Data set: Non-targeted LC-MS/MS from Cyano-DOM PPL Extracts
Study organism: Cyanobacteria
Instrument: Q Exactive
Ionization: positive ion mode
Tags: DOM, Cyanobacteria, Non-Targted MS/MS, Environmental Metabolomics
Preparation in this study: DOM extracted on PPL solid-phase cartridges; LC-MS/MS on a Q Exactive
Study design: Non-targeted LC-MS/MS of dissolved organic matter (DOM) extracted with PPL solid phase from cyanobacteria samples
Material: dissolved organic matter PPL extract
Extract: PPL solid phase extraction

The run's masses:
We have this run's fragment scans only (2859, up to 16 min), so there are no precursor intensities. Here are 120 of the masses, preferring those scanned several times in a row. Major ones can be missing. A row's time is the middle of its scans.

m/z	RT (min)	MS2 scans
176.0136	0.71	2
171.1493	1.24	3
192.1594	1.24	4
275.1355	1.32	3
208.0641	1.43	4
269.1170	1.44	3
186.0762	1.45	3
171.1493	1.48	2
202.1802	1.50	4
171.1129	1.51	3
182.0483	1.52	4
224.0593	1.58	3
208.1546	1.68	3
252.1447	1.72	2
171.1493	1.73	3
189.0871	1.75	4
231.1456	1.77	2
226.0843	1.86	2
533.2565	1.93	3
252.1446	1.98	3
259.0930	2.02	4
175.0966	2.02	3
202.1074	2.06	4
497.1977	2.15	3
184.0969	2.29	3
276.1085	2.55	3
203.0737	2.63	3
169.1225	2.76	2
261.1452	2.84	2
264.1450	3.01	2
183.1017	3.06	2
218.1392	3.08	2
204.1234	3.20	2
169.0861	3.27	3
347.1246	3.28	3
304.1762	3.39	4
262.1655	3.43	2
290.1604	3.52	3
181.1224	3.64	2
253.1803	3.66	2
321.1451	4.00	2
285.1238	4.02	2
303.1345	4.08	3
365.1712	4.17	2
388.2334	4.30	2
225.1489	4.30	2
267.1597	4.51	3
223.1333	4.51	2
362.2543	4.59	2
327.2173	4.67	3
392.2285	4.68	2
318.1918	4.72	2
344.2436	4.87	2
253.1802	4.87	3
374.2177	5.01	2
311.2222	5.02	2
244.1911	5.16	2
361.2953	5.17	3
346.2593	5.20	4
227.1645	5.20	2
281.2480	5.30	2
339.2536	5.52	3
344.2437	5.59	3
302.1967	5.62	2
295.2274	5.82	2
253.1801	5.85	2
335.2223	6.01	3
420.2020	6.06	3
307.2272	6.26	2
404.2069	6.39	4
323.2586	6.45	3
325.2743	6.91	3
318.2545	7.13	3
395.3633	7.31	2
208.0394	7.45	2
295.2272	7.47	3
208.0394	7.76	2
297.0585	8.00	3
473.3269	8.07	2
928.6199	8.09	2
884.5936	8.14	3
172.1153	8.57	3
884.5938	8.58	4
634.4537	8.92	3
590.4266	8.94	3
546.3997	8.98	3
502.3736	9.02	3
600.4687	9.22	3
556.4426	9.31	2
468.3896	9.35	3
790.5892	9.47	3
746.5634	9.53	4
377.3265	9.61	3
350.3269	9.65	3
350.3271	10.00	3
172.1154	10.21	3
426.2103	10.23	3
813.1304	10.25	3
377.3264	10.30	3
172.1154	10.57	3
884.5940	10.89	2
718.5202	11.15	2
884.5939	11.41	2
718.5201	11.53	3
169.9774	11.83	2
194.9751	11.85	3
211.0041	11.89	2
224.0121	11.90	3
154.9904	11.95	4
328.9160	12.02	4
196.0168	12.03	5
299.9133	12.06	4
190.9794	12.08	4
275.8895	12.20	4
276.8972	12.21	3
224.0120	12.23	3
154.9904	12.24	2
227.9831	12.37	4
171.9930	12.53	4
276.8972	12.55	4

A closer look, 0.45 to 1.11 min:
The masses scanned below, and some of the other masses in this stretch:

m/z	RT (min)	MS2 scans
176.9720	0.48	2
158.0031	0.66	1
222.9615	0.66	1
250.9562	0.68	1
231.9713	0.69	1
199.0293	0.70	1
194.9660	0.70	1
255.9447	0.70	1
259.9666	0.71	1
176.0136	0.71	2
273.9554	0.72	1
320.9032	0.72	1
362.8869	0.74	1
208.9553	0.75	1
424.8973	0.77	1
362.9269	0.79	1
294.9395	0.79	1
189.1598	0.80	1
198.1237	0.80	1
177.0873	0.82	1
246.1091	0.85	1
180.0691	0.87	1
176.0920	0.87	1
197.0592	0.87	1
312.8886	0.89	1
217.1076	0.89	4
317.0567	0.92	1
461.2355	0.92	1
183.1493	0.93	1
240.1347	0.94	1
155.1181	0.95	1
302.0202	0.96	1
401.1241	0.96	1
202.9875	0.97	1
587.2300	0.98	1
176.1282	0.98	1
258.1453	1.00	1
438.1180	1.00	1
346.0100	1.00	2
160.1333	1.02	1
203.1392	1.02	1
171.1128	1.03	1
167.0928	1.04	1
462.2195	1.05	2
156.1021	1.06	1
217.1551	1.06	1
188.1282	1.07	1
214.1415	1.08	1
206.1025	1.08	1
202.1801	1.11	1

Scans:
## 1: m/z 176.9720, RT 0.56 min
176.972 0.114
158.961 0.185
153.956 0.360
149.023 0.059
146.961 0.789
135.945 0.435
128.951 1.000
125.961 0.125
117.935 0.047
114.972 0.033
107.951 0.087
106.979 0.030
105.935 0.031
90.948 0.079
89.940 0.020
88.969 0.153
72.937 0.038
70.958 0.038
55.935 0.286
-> Likely inorganic or metal-containing ion.

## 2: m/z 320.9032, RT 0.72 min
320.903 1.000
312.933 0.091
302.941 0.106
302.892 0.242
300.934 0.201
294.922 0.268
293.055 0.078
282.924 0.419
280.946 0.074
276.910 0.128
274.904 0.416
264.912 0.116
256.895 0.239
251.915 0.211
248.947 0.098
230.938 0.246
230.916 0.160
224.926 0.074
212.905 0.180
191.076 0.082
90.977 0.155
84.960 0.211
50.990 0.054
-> Likely inorganic or metal-containing ion.

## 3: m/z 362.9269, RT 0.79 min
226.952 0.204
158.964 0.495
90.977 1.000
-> Likely salt cluster ion.

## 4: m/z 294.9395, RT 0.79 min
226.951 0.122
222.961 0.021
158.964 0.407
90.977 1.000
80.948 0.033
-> Likely salt cluster ion.

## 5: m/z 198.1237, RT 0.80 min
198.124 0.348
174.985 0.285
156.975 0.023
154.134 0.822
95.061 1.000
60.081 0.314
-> Tentatively Hercynine, C[N+](C)(C)C(Cc1cnc[nH]1)C(=O)[O-] (C9H15N3O2, [M+H]+). Class: Carboxylic acids and derivatives.
Chance of each structure for C9H15N3O2 [M+H]+: Hercynine, C[N+](C)(C)C(Cc1cnc[nH]1)C(=O)[O-], p=70%; none of these, p=30%
Annotated peaks: 60.081: C3H10N+ (loss of C6H6N2O2); 95.061: C5H7N2+ (loss of C4H9NO2); 154.134: C8H16N3+ (loss of CO2); 198.124: C9H16N3O2+ (precursor)

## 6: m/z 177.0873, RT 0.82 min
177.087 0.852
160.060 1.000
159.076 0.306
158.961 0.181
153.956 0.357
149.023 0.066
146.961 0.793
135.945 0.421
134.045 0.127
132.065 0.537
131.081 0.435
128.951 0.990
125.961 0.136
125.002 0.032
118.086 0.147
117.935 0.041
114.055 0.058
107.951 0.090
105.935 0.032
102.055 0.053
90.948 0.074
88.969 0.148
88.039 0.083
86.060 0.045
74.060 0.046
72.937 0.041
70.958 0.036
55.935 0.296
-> [M+H]+ of C6H12N2O4, probably 2-[2-aminoethyl(carboxymethyl)amino]acetic acid, NCCN(CC(=O)O)CC(=O)O.

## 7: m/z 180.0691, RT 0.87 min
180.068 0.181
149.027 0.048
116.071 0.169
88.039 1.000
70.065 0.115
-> [M+H]+ of C6H13NO3S, probably 2-(methylamino)-4-methylsulfinylbutanoic acid, CNC(CC[S+](C)[O-])C(=O)O. Class: Carboxylic acids and derivatives.
Chance of each structure for C6H13NO3S [M+H]+: 2-(methylamino)-4-methylsulfinylbutanoic acid, CNC(CC[S+](C)[O-])C(=O)O, p=74%; none of these, p=26%
Annotated peaks: 70.065: C4H8N+ (loss of C2H6O3S); 88.039: C3H6NO2+ (loss of C3H8OS); 116.071: C5H10NO2+ (*CCC(NC)C(=O)O); 149.027: C5H9O3S+ (loss of CH5N); 180.068: C6H14NO3S+ (precursor)

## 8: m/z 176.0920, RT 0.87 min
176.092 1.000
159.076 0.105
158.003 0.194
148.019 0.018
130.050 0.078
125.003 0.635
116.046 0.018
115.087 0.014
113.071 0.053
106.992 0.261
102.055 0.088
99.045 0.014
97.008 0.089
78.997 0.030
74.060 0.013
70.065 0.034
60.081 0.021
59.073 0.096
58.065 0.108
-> Best ion formula, uncertain: C7H14NO4+.

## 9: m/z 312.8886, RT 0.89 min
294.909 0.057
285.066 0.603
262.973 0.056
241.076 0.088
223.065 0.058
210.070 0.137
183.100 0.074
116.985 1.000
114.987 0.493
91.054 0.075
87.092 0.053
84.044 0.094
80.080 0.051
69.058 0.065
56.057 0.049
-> Fragments with one fitting formula: 91.054 C7H7+, 87.092 C4H11N2+, 84.044 C4H6NO+.

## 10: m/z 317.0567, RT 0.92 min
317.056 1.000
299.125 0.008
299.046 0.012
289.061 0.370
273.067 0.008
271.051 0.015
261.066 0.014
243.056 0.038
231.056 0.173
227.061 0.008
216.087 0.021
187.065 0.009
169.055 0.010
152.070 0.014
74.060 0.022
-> Mass differences fit CO to 289.061, C2H2O3 to 243.056, C3H2O3 to 231.056. Fragments with one fitting formula: 74.060 C3H8NO+. Candidate ion formulas, none certain: C13H14N2NaO4S+ 0.16.

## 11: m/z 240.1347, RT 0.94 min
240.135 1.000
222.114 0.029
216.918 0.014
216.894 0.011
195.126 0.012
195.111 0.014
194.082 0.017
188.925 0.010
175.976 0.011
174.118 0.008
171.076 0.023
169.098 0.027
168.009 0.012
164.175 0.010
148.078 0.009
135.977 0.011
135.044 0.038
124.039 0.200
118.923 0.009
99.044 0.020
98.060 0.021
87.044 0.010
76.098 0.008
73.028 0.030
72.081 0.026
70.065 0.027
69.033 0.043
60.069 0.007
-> Best ion formula, uncertain: C11H18N3O3+.
Annotated peaks: 69.033: C4H5O+ (loss of C7H13N3O2); 70.065: C4H8N+ (loss of C7H10N2O3); 72.081: C4H10N+ (loss of C7H8N2O3); 73.028: C3H5O2+ (loss of C8H13N3O); 87.044: C4H7O2+ (loss of C7H11N3O); 98.060: C5H8NO+ (loss of C6H10N2O2); 99.044: C5H7O2+ (loss of C6H11N3O); 124.039: C6H6NO2+ (loss of C5H12N2O); 135.044: C8H7O2+ (loss of C3H11N3O); 169.098: C8H13N2O2+ (loss of C3H5NO); 171.076: C7H11N2O3+ (loss of C4H7N); 194.082: C10H12NO3+ (loss of CH6N2); 240.135: C11H18N3O3+ (precursor)

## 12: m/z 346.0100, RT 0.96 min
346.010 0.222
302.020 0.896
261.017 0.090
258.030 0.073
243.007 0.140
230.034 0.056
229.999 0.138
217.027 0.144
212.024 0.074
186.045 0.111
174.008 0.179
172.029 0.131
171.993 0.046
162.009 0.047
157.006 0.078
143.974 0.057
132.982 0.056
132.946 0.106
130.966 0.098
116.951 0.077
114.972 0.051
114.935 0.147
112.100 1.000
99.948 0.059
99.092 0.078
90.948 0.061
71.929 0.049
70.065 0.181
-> Likely iron adduct ion: FeC10H14N2O8+.

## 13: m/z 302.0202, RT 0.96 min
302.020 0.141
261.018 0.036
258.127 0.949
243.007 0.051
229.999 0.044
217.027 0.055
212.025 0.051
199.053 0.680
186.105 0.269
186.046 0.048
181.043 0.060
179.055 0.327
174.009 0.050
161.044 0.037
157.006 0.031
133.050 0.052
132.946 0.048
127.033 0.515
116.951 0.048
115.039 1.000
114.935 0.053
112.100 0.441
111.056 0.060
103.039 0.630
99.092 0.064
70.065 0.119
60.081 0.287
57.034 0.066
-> Fragments with one fitting formula: 111.056 C5H7N2O+, 99.092 C5H11N2+, 70.065 C4H8N+, 60.081 C3H10N+, 57.034 C3H5O+.

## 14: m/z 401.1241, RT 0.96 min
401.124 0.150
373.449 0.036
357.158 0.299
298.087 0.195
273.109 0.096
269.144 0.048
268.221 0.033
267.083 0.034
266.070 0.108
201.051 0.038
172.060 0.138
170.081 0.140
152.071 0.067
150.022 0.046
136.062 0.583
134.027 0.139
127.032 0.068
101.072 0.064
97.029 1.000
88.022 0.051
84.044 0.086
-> Tentatively Nc1ncnc2c1ncn2C1OC(CS(=O)CCC(N)C(=O)O)C(O)C1O (C14H20N6O6S, [M+H]+). Class: 5'-deoxyribonucleosides.
Chance of each structure for C14H20N6O6S [M+H]+: Nc1ncnc2c1ncn2C1OC(CS(=O)CCC(N)C(=O)O)C(O)C1O, p=59%; none of these, p=41%
Annotated peaks: 84.044: C4H6NO+; 88.022: C3H6NS+; 97.029: C5H5O2+; 101.072: C4H9N2O+; 127.032: C5H7N2S+; 134.027: C4H8NO2S+; 136.062: C5H6N5+; 150.022: C4H8NO3S+; 152.071: C8H10NO2+; 170.081: C8H12NO3+; 172.060: C7H10NO4+; 269.144: C12H21N4OS+ (loss of C2N2O5); 298.087: C12H16N3O4S+ (loss of C2H5N3O2); 401.124: C14H21N6O6S+ (precursor)

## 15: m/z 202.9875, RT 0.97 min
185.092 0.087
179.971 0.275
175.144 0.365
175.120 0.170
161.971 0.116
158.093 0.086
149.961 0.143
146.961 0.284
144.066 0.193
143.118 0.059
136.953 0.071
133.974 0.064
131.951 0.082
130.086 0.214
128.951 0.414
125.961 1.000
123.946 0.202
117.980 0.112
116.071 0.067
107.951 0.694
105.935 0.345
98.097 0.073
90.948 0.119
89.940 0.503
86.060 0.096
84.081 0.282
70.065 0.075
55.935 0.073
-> Likely inorganic or metal-containing ion.

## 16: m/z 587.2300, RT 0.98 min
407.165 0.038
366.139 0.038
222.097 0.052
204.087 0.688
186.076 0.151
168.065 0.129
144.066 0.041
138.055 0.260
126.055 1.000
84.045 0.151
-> C22H39N2O16+; most likely C22H38N2O16 as [M+H]+. No structure assigned. Class: Organooxygen compounds.
Chance of each structure for C22H38N2O16 [M+H]+: beta-Gal-(1->3)-[beta-GlcNAc-(1->6)]-GalNAc, CC(=O)NC1C(OCC2OC(O)C(NC(C)=O)C(OC3OC(CO)C(O)C(O)C3O)C2O)OC(CO)C(O)C1O, p=22%; none of these, p=78%
Annotated peaks: 84.045: C4H6NO+; 126.055: C6H8NO2+; 138.055: C7H8NO2+; 144.066: C6H10NO3+; 168.065: C8H10NO3+; 186.076: C8H12NO4+; 204.087: C8H14NO5+; 222.097: C8H16NO6+

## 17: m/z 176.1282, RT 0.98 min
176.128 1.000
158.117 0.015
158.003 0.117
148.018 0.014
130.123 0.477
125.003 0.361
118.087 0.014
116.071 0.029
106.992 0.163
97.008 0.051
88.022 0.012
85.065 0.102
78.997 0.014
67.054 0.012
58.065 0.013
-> Ion formula C8H18NO3+; adduct and structure open.

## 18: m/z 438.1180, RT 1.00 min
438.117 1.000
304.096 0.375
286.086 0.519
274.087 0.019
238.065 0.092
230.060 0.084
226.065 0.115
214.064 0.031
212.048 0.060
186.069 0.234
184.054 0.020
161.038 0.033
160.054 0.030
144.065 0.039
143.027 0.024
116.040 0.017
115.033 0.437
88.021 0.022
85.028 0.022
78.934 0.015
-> Fragments with one fitting formula: 144.065 C6H10NO3+. Candidate ion formulas, none certain: C15H24N3O10S+ 0.35.

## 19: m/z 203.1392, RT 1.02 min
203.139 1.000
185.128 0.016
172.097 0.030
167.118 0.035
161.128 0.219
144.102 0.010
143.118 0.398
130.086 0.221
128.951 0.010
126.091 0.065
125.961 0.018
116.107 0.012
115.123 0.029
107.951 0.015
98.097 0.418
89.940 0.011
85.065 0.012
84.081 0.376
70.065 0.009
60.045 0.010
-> [M+H]+ of C9H18N2O3, probably N2-acetyl,N6-methyllysine, CNCCCCC(NC(C)=O)C(=O)O. Class: Carboxylic acids and derivatives.
Chance of each structure for C9H18N2O3 [M+H]+: N2-acetyl,N6-methyllysine, CNCCCCC(NC(C)=O)C(=O)O, p=75%; none of these, p=25%
Annotated peaks: 84.081: C5H10N+ (loss of C4H9NO3); 98.097: C6H12N+ (loss of C3H7NO3); 115.123: C6H15N2+ (loss of C3H4O3); 126.091: C7H12NO+ (loss of C2H7NO2); 130.086: C6H12NO2+ (loss of C3H7NO); 143.118: C7H15N2O+ (loss of C2H4O2); 161.128: C7H17N2O2+ (loss of C2H2O); 167.118: C9H15N2O+ (loss of 2 H2O); 172.097: C8H14NO3+ (loss of CH5N); 203.139: C9H19N2O3+ (precursor)

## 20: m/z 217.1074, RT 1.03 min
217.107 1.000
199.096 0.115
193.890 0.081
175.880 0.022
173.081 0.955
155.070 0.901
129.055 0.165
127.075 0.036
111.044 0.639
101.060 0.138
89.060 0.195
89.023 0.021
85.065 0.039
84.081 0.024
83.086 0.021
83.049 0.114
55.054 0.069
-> Tentatively Lactone G (AA-DEG), O=C1CCCCC(=O)OCCOCCO1 or a related isomer (C10H16O5, [M+H]+).
Chance of each structure for C10H16O5 [M+H]+: Lactone G (AA-DEG), O=C1CCCCC(=O)OCCOCCO1, p=31%; none of these, p=69%
Annotated peaks: 55.054: C4H7+ (loss of C6H10O5); 83.049: C5H7O+ (loss of C5H10O4); 85.065: C5H9O+ (loss of C5H8O4); 89.060: C4H9O2+ (loss of C6H8O3); 101.060: C5H9O2+ (loss of C5H8O3); 111.044: C6H7O2+ (loss of C4H10O3); 129.055: C6H9O3+ (loss of C4H8O2); 155.070: C8H11O3+ (loss of C2H6O2); 173.081: C8H13O4+ (loss of C2H4O); 199.096: C10H15O4+ (loss of H2O); 217.107: C10H17O5+ (precursor)

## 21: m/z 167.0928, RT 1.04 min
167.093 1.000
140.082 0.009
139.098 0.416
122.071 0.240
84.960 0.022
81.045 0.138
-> Tentatively 4-amino-5-formamidomethyl-2-methylpyrimidine, Cc1ncc(CNC=O)c(N)n1 (C7H10N4O, [M+H]+).
Chance of each structure for C7H10N4O [M+H]+: 4-amino-5-formamidomethyl-2-methylpyrimidine, Cc1ncc(CNC=O)c(N)n1, p=65%; none of these, p=35%
Annotated peaks: 81.045: C4H5N2+ (loss of C3H6N2O); 122.071: C6H8N3+ (loss of CH3NO); 139.098: C6H11N4+ (loss of CO); 167.093: C7H11N4O+ (precursor)

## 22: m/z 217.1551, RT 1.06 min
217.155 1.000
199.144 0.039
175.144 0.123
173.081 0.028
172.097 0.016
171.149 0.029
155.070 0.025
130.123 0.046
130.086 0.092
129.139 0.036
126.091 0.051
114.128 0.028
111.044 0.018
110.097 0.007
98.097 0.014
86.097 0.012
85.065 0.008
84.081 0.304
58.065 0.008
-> Tentatively N2-acetyl,N6,N6-dimethyllysine, CC(=O)NC(CCCCN(C)C)C(=O)O (C10H20N2O3, [M+H]+). Class: Carboxylic acids and derivatives.
Chance of each structure for C10H20N2O3 [M+H]+: N2-acetyl,N6,N6-dimethyllysine, CC(=O)NC(CCCCN(C)C)C(=O)O, p=68%; none of these, p=32%
Annotated peaks: 84.081: C5H10N+ (loss of C5H11NO3); 98.097: C6H12N+ (loss of C4H9NO3); 111.044: C6H7O2+; 114.128: C7H16N+ (loss of C3H5NO3); 126.091: C7H12NO+ (loss of C3H9NO2); 129.139: C7H17N2+ (loss of C3H4O3); 130.086: C6H12NO2+ (loss of C4H9NO); 130.123: C7H16NO+ (loss of C3H5NO2); 171.149: C9H19N2O+ (loss of CH2O2); 172.097: C8H14NO3+ (loss of C2H7N); 175.144: C8H19N2O2+ (loss of C2H2O); 199.144: C10H19N2O2+ (loss of H2O); 217.155: C10H21N2O3+ (precursor)

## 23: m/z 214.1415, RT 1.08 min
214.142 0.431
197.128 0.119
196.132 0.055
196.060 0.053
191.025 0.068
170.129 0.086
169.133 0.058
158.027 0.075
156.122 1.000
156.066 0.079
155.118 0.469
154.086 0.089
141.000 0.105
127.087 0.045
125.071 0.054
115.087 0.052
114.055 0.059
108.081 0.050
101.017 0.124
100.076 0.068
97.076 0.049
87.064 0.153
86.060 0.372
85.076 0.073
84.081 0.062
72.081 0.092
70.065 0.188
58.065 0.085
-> Ion formula C9H21NNaO3+; adduct and structure open. This ion alone may not settle the call.

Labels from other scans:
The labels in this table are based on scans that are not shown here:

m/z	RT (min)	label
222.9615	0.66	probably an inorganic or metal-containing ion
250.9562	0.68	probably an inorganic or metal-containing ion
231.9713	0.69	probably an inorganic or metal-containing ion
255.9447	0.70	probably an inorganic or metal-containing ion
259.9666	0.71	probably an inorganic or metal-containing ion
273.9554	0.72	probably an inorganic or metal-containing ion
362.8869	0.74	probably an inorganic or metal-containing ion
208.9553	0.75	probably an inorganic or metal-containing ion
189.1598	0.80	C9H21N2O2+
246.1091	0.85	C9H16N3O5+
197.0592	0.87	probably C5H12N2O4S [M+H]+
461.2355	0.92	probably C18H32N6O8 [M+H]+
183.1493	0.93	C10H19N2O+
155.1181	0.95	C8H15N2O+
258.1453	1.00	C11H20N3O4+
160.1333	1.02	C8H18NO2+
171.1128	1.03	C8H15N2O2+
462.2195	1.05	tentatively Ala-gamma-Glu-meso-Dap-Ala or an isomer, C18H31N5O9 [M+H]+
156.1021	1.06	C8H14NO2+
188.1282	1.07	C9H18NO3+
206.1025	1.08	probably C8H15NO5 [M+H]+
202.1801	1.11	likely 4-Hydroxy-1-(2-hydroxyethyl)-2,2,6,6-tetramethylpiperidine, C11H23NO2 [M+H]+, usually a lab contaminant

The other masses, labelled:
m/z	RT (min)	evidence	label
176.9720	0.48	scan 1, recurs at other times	probably an inorganic or metal-containing ion (perhaps background, or a peak's tail)
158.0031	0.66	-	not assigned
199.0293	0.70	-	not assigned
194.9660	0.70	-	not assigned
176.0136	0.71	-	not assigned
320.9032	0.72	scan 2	probably an inorganic or metal-containing ion
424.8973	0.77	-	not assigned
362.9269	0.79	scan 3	probably a salt cluster ion
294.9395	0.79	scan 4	probably a salt cluster ion
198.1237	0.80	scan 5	tentatively Hercynine, C9H15N3O2 [M+H]+
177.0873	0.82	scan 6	likely 2-[2-aminoethyl(carboxymethyl)amino]acetic acid, C6H12N2O4 [M+H]+, usually a lab contaminant
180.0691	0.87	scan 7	likely 2-(methylamino)-4-methylsulfinylbutanoic acid, C6H13NO3S [M+H]+
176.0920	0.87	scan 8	tentatively C7H14NO4+
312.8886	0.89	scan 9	not assigned
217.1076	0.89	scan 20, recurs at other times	tentatively Lactone G (AA-DEG) or an isomer, C10H16O5 [M+H]+, usually a lab contaminant (perhaps background, or a peak's tail)
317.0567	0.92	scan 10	not assigned
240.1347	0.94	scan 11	tentatively C11H18N3O3+
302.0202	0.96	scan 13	not assigned
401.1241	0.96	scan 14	tentatively Nc1ncnc2c1ncn2C1OC(CS(=O)CCC(N)C(=O)O)C(O)C1O, C14H20N6O6S [M+H]+
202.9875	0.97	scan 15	probably an inorganic or metal-containing ion
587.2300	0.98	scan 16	probably C22H38N2O16 [M+H]+
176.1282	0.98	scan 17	probably C8H18NO3+
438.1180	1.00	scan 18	not assigned
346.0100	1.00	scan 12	probably an iron adduct ion
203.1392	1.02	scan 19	likely N2-acetyl,N6-methyllysine, C9H18N2O3 [M+H]+
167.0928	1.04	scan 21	tentatively 4-amino-5-formamidomethyl-2-methylpyrimidine, C7H10N4O [M+H]+
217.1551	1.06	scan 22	tentatively N2-acetyl,N6,N6-dimethyllysine, C10H20N2O3 [M+H]+
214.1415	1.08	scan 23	probably C9H21NNaO3+